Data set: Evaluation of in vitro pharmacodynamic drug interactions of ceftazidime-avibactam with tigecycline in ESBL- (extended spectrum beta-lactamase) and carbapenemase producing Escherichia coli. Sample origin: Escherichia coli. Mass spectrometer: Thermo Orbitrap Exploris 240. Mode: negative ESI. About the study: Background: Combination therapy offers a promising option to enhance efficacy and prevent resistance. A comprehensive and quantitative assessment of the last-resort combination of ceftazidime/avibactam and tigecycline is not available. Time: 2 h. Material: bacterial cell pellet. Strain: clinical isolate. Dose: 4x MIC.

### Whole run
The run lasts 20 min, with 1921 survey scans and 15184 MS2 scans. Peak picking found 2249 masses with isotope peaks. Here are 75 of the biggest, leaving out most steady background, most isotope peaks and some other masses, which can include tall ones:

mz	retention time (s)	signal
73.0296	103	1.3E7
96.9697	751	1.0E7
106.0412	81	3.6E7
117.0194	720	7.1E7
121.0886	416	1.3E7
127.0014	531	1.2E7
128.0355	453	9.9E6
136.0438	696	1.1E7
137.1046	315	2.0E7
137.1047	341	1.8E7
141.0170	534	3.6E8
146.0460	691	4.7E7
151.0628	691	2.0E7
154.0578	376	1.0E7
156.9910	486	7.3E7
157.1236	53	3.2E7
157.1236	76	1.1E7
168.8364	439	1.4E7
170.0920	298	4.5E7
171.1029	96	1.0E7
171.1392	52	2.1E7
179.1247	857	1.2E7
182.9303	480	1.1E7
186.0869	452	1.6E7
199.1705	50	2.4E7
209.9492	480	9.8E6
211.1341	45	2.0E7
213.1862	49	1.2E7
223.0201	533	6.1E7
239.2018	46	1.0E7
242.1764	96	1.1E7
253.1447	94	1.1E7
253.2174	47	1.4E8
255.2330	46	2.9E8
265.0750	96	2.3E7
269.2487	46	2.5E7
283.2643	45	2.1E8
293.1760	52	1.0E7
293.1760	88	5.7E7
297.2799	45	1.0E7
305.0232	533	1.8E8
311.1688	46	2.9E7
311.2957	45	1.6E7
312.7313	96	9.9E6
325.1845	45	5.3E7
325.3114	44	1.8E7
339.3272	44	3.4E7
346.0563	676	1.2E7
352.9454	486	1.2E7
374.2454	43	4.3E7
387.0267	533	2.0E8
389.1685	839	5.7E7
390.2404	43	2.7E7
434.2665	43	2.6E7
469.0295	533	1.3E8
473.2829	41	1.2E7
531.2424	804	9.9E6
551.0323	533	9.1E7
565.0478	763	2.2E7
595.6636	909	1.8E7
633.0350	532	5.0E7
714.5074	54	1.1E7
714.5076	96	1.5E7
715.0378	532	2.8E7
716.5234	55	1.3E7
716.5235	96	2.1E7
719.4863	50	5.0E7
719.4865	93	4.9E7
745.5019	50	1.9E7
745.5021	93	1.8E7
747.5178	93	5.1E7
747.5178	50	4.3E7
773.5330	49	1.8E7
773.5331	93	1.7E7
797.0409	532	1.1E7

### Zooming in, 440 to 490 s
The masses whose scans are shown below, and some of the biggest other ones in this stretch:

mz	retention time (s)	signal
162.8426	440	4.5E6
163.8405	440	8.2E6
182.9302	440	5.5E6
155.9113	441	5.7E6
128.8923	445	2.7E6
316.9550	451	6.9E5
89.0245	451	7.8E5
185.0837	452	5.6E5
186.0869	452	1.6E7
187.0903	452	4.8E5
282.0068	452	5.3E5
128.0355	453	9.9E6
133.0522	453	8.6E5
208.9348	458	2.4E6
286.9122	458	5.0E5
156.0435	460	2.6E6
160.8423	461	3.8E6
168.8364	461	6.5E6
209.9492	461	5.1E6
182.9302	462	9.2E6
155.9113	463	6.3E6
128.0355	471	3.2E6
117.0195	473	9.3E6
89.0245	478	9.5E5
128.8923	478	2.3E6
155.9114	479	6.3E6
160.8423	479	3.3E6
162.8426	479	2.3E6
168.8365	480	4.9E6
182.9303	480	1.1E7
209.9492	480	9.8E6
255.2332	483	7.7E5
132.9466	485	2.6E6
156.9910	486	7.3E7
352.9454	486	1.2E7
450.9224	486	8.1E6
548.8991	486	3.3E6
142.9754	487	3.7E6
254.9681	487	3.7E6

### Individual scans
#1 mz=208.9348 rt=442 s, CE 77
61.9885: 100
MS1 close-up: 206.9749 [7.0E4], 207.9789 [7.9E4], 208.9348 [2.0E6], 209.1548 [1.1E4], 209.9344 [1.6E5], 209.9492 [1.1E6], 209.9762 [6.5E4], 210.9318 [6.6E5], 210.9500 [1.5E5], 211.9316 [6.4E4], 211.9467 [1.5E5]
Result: Reads as inorganic or metal-containing ion. This scan alone may not settle the call. Estimated probability 0.77.

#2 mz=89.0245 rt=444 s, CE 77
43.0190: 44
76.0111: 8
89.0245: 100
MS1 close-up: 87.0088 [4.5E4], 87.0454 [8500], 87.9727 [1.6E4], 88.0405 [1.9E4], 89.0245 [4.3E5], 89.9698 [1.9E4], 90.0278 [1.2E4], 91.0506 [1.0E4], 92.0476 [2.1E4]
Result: Ion formula C3H5O3-; adduct and structure open. This scan alone may not settle the call. Estimated probability 0.98.
Peak assignments: 43.0190 C2H3O- (CH2O2 lost) | 89.0245 C3H5O3- precursor

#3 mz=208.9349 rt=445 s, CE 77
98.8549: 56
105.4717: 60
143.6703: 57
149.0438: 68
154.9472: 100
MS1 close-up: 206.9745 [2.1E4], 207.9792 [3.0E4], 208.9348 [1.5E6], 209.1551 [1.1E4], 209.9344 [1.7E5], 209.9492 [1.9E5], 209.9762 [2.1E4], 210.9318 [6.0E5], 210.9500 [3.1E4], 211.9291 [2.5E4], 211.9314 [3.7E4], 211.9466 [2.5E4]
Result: Ion formula probably C5H3Cl2N2OS-. This scan alone may not settle the call. Much of the strong signal is not assigned to this ion.

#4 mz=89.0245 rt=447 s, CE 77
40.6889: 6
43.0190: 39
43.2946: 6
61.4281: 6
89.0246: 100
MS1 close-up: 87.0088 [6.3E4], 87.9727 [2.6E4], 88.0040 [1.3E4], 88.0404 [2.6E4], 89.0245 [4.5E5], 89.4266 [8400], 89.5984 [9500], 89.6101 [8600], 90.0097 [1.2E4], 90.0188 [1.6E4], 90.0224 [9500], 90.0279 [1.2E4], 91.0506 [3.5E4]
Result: Ion formula C3H5O3-; adduct and structure open. This scan alone may not settle the call. Estimated probability 0.98.
Peak assignments: 43.0190 C2H3O- (CH2O2 lost) | 89.0246 C3H5O3- precursor

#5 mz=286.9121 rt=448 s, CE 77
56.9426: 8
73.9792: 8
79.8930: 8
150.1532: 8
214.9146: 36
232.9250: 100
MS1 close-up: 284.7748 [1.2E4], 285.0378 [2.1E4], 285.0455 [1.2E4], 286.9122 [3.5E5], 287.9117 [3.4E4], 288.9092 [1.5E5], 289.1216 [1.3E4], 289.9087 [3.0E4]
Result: Reads as inorganic or metal-containing ion. Estimated probability 0.65.

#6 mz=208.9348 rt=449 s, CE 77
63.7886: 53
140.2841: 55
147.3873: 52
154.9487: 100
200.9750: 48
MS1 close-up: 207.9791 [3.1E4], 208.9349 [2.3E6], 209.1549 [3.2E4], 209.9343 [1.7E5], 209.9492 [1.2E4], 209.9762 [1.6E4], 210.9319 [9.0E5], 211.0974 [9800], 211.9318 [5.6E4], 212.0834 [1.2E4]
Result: Ion formula probably C5H3Cl2N2OS-. This scan alone may not settle the call. Much of the strong signal is not assigned to this ion.

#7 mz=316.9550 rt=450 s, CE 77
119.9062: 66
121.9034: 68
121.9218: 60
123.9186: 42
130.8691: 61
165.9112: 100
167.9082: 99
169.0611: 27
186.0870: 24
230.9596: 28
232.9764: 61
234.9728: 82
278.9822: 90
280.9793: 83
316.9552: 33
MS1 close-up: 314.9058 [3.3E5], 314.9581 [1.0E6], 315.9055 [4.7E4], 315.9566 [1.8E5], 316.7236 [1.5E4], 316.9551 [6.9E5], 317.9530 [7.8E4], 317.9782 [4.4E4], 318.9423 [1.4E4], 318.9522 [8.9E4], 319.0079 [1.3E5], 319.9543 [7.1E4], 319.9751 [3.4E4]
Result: Reads as inorganic or metal-containing ion. Estimated probability 0.80.

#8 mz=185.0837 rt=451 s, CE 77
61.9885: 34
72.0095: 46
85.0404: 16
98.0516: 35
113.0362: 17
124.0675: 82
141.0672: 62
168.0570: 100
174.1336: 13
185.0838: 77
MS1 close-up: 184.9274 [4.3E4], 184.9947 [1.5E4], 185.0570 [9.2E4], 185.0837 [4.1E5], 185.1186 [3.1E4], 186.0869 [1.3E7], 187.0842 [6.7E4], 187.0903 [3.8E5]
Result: Losses from the precursor: NH3 to 168.0570.

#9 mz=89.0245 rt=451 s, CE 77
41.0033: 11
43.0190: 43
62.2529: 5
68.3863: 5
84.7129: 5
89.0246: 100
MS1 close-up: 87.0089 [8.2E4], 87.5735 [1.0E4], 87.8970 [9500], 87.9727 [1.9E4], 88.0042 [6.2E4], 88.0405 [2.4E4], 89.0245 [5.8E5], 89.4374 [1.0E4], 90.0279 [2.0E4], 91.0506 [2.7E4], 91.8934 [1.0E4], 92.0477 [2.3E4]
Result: Ion formula C3H5O3-; adduct and structure open. Estimated probability 1.00.
Peak assignments: 41.0033 C2HO- (CH4O2 lost) | 43.0190 C2H3O- (CH2O2 lost) | 89.0246 C3H5O3- precursor

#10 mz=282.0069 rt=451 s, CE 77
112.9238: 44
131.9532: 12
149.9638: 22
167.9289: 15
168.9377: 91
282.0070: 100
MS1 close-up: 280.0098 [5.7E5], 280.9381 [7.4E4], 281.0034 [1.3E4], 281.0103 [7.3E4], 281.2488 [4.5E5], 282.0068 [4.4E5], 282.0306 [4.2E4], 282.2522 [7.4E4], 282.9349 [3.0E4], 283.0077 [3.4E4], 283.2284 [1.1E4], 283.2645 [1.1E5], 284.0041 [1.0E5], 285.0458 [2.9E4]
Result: Reads as inorganic or metal-containing ion. Estimated probability 0.80.

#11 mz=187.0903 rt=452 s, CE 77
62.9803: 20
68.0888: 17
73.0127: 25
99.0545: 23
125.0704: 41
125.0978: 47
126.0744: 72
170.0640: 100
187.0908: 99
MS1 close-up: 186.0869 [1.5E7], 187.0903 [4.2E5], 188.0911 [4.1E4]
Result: Losses from the precursor: NH3 to 170.0640.

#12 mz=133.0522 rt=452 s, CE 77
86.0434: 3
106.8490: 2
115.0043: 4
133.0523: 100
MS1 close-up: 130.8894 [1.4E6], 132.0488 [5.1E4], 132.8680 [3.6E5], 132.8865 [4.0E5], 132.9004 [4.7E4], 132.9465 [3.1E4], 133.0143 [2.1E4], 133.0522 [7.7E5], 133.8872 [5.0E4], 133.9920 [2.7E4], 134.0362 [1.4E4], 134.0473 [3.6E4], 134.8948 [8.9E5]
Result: Ion formula probably C6H5N4-. The spectrum may be mixed.

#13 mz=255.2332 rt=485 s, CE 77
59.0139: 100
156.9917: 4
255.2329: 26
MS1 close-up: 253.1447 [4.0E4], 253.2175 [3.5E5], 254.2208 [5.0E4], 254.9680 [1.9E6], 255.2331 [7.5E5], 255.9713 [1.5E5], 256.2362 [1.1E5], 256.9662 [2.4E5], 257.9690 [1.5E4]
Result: Likely formula C16H32O2 ([M-H]-, ion C16H31O2-). Estimated probability 0.77. The spectrum may be mixed.
Peak assignments: 59.0139 C2H3O2- | 255.2329 C16H31O2- precursor
Possible structures for C16H32O2 [M-H]- (probability): Tetradecyl acetate, CCCCCCCCCCCCCCOC(C)=O, p=28% | tetradecan-2-yl acetate, CCCCCCCCCCCCC(C)OC(C)=O, p=3% | tetradecan-7-yl acetate, CCCCCCCC(CCCCCC)OC(C)=O, p=3% | not listed, p=66%

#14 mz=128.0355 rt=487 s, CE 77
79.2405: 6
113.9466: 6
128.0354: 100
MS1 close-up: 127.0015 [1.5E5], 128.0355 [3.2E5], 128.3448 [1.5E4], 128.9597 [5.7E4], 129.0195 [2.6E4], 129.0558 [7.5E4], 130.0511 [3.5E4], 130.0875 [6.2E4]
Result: Ion formula C5H6NO3-; adduct and structure open. This scan alone may not settle the call.

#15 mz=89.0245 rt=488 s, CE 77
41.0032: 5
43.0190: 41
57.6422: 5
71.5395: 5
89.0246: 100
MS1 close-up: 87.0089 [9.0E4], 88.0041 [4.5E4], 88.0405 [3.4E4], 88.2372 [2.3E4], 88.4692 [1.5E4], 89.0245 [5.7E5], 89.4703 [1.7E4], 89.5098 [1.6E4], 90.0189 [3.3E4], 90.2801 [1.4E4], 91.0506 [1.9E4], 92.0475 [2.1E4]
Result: Ion formula C3H5O3-; adduct and structure open. Estimated probability 1.00.
Peak assignments: 41.0032 C2HO- (CH4O2 lost) | 43.0190 C2H3O- (CH2O2 lost) | 89.0246 C3H5O3- precursor

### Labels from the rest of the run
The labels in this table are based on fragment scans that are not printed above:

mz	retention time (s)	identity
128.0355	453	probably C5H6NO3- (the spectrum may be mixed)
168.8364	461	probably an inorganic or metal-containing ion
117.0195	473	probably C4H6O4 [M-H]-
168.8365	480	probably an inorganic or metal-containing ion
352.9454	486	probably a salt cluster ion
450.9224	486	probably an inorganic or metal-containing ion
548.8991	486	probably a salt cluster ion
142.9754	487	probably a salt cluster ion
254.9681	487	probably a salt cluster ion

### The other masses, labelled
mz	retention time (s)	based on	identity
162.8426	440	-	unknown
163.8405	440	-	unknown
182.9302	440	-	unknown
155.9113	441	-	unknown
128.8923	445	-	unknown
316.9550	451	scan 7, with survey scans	probably an isotope peak of 314.9580
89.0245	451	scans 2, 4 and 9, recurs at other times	probably C3H5O3- (perhaps background, or a peak's tail)
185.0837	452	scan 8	unknown
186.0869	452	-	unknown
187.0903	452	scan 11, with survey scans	probably an isotope peak of 186.0869
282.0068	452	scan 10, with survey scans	probably an isotope peak of 280.0097
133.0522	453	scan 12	tentatively C6H5N4- (the spectrum may be mixed)
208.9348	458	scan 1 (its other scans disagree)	probably an inorganic or metal-containing ion
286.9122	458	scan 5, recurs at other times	probably an inorganic or metal-containing ion (perhaps background, or a peak's tail)
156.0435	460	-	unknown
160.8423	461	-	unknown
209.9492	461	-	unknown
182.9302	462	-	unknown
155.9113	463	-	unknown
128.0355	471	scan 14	probably C5H6NO3-
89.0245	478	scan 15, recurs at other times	C3H5O3- (perhaps background, or a peak's tail)
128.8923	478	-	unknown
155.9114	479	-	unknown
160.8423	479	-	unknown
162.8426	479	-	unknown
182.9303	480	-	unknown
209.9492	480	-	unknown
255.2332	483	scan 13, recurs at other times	probably C16H32O2 [M-H]- (the spectrum may be mixed) (perhaps background, or a peak's tail)
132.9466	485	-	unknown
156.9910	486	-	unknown